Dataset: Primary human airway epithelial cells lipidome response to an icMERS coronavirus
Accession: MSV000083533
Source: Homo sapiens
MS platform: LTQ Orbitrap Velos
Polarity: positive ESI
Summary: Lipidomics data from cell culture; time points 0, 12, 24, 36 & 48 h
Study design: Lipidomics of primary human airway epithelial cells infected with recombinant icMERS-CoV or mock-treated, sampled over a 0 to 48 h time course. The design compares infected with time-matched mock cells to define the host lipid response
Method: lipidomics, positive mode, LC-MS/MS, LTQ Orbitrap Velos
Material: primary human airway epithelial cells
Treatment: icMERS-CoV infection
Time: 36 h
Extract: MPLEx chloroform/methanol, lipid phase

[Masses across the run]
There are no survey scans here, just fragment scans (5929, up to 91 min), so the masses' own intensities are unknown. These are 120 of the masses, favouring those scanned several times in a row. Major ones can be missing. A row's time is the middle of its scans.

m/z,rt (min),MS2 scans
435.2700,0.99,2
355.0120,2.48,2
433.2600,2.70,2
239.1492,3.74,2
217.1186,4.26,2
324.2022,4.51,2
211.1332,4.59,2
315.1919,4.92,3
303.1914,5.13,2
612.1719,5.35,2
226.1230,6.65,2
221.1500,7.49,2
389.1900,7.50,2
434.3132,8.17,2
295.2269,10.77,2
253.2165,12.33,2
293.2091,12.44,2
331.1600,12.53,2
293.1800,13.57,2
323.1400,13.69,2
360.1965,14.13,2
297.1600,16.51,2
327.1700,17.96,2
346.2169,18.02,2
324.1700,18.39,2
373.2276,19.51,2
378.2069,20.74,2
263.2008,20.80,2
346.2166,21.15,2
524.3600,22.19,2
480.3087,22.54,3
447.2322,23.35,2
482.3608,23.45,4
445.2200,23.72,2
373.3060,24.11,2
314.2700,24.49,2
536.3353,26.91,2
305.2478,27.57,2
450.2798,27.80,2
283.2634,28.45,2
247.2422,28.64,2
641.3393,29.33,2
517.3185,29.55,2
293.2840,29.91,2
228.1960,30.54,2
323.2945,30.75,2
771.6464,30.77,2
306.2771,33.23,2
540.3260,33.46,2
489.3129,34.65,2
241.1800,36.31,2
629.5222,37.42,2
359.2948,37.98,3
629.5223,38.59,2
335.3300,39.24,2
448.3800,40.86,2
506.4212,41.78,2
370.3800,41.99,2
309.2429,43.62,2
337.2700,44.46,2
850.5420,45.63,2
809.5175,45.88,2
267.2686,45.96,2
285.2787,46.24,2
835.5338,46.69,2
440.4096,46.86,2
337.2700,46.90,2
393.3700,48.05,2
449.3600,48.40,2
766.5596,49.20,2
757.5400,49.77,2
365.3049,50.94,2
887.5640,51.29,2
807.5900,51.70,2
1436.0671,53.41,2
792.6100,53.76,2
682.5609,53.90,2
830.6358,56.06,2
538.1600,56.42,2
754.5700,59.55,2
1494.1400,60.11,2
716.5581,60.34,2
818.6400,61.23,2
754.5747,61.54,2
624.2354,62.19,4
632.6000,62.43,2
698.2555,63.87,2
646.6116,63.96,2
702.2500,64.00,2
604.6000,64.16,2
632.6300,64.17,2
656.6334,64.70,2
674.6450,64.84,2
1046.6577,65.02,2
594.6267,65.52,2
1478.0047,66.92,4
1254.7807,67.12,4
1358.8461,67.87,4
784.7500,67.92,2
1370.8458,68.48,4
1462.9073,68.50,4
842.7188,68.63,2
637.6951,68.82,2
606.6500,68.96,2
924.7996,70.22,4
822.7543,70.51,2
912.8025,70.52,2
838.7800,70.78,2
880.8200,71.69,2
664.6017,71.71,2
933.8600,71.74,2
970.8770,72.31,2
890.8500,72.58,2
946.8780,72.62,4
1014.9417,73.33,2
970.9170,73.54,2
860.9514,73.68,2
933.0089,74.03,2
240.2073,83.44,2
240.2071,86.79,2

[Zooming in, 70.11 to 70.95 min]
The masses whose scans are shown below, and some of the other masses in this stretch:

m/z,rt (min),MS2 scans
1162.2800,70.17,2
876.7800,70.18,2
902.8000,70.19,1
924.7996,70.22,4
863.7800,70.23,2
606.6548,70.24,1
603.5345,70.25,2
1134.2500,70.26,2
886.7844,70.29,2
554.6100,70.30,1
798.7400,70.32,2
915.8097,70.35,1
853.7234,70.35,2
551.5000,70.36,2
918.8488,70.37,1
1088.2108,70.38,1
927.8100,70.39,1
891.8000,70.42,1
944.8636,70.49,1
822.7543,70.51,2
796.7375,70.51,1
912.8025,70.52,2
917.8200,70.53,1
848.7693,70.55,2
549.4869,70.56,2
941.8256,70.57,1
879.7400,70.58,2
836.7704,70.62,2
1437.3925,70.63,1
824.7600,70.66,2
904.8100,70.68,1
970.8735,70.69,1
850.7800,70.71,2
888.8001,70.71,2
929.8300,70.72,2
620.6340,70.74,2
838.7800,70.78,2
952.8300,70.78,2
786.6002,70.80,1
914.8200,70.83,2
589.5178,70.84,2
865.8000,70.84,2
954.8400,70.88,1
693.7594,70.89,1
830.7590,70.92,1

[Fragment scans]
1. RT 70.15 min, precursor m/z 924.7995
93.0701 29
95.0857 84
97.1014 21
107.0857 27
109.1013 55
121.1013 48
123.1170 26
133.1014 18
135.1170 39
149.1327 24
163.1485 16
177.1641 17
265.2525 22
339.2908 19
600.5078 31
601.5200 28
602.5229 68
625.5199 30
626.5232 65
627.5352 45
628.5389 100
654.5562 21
Level 3: TG 56:6 | C59H102O6 | [M+NH4]+. Only the total of carbons and double bonds is known.
Peak assignments:
  93.0701 C7H9+
  95.0857 C7H11+
  97.1014 C7H13+
  107.0857 C8H11+
  109.1013 C8H13+
  121.1013 C9H13+
  123.1170 C9H15+
  133.1014 C10H13+
  135.1170 C10H15+
  149.1327 C11H17+
  163.1485 C12H19+
  177.1641 C13H21+
  265.2525 C18H33O+
  339.2908 C21H39O3+
  601.5200 C39H69O4+
  625.5199 C41H69O4+
  627.5352 C41H71O4+
  654.5562 C43H74O4+•

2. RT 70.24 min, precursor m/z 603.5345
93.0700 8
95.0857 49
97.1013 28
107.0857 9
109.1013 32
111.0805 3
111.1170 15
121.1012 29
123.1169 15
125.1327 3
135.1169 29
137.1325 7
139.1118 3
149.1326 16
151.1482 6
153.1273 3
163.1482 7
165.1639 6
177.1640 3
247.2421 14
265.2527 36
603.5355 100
Composition C39H71O4+; not identified further. Confidence 1.00. Class: Glycerolipids.
Peak assignments:
  93.0700 C7H9+
  95.0857 C7H11+
  97.1013 C7H13+
  107.0857 C8H11+
  109.1013 C8H13+
  111.0805 C7H11O+
  111.1170 C8H15+
  121.1012 C9H13+
  123.1169 C9H15+
  125.1327 C9H17+
  135.1169 C10H15+
  137.1325 C10H17+
  139.1118 C9H15O+
  149.1326 C11H17+
  151.1482 C11H19+
  153.1273 C10H17O+
  163.1482 C12H19+
  165.1639 C12H21+
  177.1640 C13H21+
  247.2421 C18H31+
  265.2527 C18H33O+
  603.5355 C39H71O4+ (precursor)

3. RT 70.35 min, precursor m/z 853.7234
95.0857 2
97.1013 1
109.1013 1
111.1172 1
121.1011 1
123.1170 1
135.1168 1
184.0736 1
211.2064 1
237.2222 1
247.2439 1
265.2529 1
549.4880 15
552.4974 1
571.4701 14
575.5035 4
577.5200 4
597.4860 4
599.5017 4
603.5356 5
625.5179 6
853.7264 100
C53H98NaO6+; most likely C53H98O6 as [M+Na]+. No structure assigned. Confidence 0.95. Class: Glycerolipids.
Peak assignments:
  95.0857 C7H11+
  97.1013 C7H13+
  109.1013 C8H13+
  121.1011 C9H13+
  123.1170 C9H15+
  135.1168 C10H15+
  211.2064 C14H27O+
  265.2529 C18H33O+
  597.4860 C37H66NaO4+
  625.5179 C39H70NaO4+
  853.7264 C53H98NaO6+ (precursor)

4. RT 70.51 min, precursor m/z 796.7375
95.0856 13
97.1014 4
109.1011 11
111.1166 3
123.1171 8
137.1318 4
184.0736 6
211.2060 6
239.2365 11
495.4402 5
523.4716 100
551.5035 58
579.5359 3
[M+NH4]+ of TG 46:0, C49H94O6 (rule-based lipid annotation).
Peak assignments:
  95.0856 C7H11+
  97.1014 C7H13+
  109.1011 C8H13+
  123.1171 C9H15+
  137.1318 C10H17+
  211.2060 C14H27O+
  239.2365 C16H31O+
  495.4402 C31H59O4+
  523.4716 C33H63O4+
  551.5035 C35H67O4+

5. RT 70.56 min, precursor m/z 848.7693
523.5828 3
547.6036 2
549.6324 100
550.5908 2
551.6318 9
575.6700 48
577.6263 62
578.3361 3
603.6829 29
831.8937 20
Best ion formula, uncertain: C53H102NO6+.
Peak assignments:
  549.6324 C39H81+
  577.6263 C40H81O+
  603.6829 C43H87+

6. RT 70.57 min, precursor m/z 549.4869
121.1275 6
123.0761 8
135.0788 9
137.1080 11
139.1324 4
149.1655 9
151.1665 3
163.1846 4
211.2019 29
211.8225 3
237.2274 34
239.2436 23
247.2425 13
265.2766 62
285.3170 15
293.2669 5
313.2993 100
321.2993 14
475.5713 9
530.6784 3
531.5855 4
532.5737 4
Composition C35H65O4+; not identified further. A better scan would help confirm this.

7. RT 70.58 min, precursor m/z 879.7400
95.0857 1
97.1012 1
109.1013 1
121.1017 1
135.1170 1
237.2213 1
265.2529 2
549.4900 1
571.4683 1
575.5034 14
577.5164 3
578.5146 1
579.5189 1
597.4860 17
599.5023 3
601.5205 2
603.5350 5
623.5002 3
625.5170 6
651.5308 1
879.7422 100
C55H100NaO6+; most likely C55H100O6 as [M+Na]+. No structure assigned. Confidence 0.98. Class: Glycerolipids.
Peak assignments:
  95.0857 C7H11+
  97.1012 C7H13+
  109.1013 C8H13+
  121.1017 C9H13+
  135.1170 C10H15+
  265.2529 C18H33O+
  549.4900 C35H65O4+
  571.4683 C35H64NaO4+
  623.5002 C39H68NaO4+
  879.7422 C55H100NaO6+ (precursor)

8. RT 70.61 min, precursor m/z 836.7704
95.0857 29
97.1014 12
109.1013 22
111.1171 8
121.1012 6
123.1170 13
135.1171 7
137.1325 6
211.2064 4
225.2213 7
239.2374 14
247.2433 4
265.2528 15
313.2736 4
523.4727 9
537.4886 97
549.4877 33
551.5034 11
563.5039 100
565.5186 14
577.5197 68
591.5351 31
[M+NH4]+ of TG 49:1, C52H98O6 (rule-based lipid annotation).
Peak assignments:
  95.0857 C7H11+
  97.1014 C7H13+
  109.1013 C8H13+
  111.1171 C8H15+
  121.1012 C9H13+
  123.1170 C9H15+
  135.1171 C10H15+
  137.1325 C10H17+
  211.2064 C14H27O+
  225.2213 C15H29O+
  239.2374 C16H31O+
  265.2528 C18H33O+
  313.2736 C19H37O3+
  523.4727 C33H63O4+
  537.4886 C34H65O4+
  549.4877 C35H65O4+
  551.5034 C35H67O4+
  563.5039 C36H67O4+
  565.5186 C36H69O4+
  577.5197 C37H69O4+
  591.5351 C38H71O4+

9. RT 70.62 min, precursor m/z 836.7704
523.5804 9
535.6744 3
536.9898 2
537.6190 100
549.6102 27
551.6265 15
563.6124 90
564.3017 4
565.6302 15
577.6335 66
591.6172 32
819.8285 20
Composition C52H102NO6+; not identified further. A better scan would help confirm this.

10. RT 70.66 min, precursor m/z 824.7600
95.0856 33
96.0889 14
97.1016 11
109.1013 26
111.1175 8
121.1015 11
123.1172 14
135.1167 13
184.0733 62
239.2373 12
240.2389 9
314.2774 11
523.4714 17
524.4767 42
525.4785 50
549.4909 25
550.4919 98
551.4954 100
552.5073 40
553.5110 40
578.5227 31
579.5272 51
Fragments with one fitting formula: 135.1167 C10H15+, 123.1172 C9H15+, 121.1015 C9H13+, 111.1175 C8H15+, 109.1013 C8H13+, 97.1016 C7H13+, 95.0856 C7H11+.

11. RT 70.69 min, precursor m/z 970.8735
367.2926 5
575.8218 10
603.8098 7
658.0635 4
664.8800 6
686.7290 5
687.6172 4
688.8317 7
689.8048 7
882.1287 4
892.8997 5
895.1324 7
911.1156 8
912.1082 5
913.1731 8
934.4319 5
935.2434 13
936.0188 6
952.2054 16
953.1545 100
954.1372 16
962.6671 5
Best ion formula, uncertain: C62H116NO6+. A better scan would help confirm this. Much of the strong signal is not assigned to this ion.

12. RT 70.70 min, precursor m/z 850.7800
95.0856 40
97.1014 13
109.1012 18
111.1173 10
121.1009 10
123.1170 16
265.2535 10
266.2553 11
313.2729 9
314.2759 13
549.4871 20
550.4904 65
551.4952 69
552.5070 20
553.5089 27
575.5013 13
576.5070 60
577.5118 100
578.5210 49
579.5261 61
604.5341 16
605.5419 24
Best ion formula, uncertain: C53H102NO6+. What was isolated is the M+2 isotope of that ion.

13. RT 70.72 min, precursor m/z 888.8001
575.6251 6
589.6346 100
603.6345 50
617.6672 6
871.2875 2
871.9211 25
Composition C56H106NO6+; not identified further. A better scan would help confirm this.

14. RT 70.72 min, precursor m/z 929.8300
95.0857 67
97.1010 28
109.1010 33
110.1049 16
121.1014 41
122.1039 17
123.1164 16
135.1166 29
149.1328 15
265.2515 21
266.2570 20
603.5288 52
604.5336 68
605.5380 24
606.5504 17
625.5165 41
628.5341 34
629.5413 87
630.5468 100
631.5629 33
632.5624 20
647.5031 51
Fragments with one fitting formula: 149.1328 C11H17+, 135.1166 C10H15+, 123.1164 C9H15+, 121.1014 C9H13+, 109.1010 C8H13+, 97.1010 C7H13+, 95.0857 C7H11+.

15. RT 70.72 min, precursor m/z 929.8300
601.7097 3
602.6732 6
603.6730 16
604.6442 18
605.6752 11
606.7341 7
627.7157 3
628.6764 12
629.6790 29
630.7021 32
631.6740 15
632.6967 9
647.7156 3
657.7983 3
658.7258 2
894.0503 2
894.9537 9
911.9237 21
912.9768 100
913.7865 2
Composition C58H109N2O6+; not identified further. Another ion of the same compound would help confirm this.

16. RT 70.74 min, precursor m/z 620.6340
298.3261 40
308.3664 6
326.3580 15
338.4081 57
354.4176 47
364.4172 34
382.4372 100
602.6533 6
Composition C41H82NO2+; not identified further. A better scan would help confirm this.

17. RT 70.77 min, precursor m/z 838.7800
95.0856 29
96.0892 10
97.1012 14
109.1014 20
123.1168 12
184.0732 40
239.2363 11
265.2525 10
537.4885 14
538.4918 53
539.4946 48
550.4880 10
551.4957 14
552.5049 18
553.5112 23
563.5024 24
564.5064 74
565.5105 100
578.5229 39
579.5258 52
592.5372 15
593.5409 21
Fragments with one fitting formula: 123.1168 C9H15+, 109.1014 C8H13+, 97.1012 C7H13+, 95.0856 C7H11+.

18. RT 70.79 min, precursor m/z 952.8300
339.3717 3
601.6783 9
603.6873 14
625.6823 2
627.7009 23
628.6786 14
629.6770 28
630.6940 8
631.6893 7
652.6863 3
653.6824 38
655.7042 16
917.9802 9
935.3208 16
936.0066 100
Best ion formula, uncertain: C61H110NO6+.

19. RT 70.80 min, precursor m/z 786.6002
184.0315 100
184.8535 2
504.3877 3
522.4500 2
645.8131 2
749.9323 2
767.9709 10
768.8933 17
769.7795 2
Best ion formula, uncertain: C44H85NO8P+. A better scan would help confirm this. Confidence 0.72.

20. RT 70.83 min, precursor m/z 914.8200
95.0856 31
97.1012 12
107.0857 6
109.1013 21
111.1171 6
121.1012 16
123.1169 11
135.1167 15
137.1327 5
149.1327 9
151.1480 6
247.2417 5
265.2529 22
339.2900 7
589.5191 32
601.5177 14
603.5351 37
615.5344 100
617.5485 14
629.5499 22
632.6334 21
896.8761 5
Composition C58H108NO6+; not identified further. Confidence 1.00. Class: Glycerolipids.
Peak assignments:
  95.0856 C7H11+
  97.1012 C7H13+
  107.0857 C8H11+
  109.1013 C8H13+
  111.1171 C8H15+
  121.1012 C9H13+
  123.1169 C9H15+
  135.1167 C10H15+
  137.1327 C10H17+
  149.1327 C11H17+
  151.1480 C11H19+
  247.2417 C18H31+
  265.2529 C18H33O+
  339.2900 C21H39O3+
  589.5191 C38H69O4+
  601.5177 C39H69O4+
  603.5351 C39H71O4+
  615.5344 C40H71O4+
  617.5485 C40H73O4+
  629.5499 C41H73O4+
  632.6334 C42H82NO2+

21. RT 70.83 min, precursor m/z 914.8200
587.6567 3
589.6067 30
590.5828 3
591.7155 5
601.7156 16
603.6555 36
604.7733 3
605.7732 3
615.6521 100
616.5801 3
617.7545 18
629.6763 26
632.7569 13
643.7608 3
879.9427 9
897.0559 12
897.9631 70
Best ion formula, uncertain: C58H108NO6+. A better scan would help confirm this.

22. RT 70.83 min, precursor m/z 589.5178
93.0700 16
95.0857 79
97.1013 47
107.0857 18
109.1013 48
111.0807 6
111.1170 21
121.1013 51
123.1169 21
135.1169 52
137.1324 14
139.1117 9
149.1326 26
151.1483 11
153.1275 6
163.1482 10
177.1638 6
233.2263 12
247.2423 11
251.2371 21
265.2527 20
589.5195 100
C38H69O4+; most likely C38H70O5 as [M+H-H2O]+. No structure assigned. Confidence 0.94. Class: Glycerolipids.
Peak assignments:
  93.0700 C7H9+
  95.0857 C7H11+
  97.1013 C7H13+
  107.0857 C8H11+
  109.1013 C8H13+
  111.0807 C7H11O+
  111.1170 C8H15+
  121.1013 C9H13+
  123.1169 C9H15+
  135.1169 C10H15+
  137.1324 C10H17+
  139.1117 C9H15O+
  149.1326 C11H17+
  151.1483 C11H19+
  153.1275 C10H17O+
  163.1482 C12H19+
  177.1638 C13H21+
  233.2263 C17H29+
  247.2423 C18H31+
  251.2371 C17H31O+
  265.2527 C18H33O+
  589.5195 C38H69O4+ (precursor)

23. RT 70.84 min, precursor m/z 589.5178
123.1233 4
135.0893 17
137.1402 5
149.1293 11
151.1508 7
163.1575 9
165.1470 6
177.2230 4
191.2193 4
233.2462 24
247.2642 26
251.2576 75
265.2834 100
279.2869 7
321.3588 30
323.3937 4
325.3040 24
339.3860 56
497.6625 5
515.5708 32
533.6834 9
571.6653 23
Composition C38H69O4+; not identified further. A better scan would help confirm this.

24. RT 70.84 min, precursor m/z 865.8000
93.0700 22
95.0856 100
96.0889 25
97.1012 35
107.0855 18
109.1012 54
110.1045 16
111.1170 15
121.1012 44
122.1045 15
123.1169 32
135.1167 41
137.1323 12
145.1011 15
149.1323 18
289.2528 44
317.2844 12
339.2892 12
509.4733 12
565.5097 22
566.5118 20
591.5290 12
Fragments with one fitting formula: 149.1323 C11H17+, 145.1011 C11H13+, 137.1323 C10H17+, 135.1167 C10H15+, 123.1169 C9H15+, 121.1012 C9H13+, 111.1170 C8H15+, 109.1012 C8H13+, 107.0855 C8H11+, 97.1012 C7H13+, 95.0856 C7H11+, 93.0700 C7H9+. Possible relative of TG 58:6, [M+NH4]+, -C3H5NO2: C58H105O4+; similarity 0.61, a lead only.

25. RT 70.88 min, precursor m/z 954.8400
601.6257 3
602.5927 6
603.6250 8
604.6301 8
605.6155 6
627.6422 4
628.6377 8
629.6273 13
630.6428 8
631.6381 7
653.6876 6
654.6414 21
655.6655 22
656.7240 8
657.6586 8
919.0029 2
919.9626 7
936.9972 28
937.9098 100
Best ion formula, uncertain: C61H110NO6+. What was isolated is the M+2 isotope of that ion.

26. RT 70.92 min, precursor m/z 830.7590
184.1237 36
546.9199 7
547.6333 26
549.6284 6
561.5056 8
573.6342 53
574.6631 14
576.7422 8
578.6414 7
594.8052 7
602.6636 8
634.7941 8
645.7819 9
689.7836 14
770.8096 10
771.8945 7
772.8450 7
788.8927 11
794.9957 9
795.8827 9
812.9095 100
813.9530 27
Best ion formula, uncertain: C53H100NO5+.

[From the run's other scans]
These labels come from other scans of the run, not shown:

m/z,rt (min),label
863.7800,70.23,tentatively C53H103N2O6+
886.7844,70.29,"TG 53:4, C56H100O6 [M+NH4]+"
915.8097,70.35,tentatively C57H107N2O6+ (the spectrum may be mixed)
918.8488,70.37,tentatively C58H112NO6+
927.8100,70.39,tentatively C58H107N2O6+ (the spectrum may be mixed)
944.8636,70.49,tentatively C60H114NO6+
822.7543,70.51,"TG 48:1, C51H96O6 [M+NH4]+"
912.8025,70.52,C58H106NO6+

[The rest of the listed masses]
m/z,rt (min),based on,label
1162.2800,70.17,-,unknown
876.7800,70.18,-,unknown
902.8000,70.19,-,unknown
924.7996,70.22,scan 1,"TG 56:6, C59H102O6 [M+NH4]+"
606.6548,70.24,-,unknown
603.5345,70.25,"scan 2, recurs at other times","C39H71O4+ (perhaps background, or a peak's tail)"
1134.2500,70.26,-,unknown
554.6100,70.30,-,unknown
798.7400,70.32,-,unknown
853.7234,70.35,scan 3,probably C53H98O6 [M+Na]+
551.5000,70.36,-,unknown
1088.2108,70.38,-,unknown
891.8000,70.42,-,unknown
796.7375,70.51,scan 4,"TG 46:0, C49H94O6 [M+NH4]+"
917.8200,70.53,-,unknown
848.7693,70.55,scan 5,tentatively C53H102NO6+
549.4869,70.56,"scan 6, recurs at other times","probably C35H65O4+ (perhaps background, or a peak's tail)"
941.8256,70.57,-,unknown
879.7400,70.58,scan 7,probably C55H100O6 [M+Na]+
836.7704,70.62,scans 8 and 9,"TG 49:1, C52H98O6 [M+NH4]+"
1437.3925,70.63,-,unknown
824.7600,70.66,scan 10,unknown
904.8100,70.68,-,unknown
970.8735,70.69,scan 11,tentatively C62H116NO6+ (the spectrum may be mixed)
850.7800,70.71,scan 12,perhaps an isotope peak of C53H102NO6+
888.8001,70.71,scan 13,probably C56H106NO6+
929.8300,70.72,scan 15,probably C58H109N2O6+
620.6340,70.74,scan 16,probably C41H82NO2+
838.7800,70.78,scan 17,unknown
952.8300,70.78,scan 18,tentatively C61H110NO6+
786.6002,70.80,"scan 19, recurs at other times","tentatively C44H85NO8P+ (perhaps background, or a peak's tail)"
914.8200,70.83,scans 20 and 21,C58H108NO6+
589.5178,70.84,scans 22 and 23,probably C38H70O5 [M+H-H2O]+
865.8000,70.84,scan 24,unknown
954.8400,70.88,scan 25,perhaps an isotope peak of C61H110NO6+
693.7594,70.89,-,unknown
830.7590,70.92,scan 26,tentatively C53H100NO5+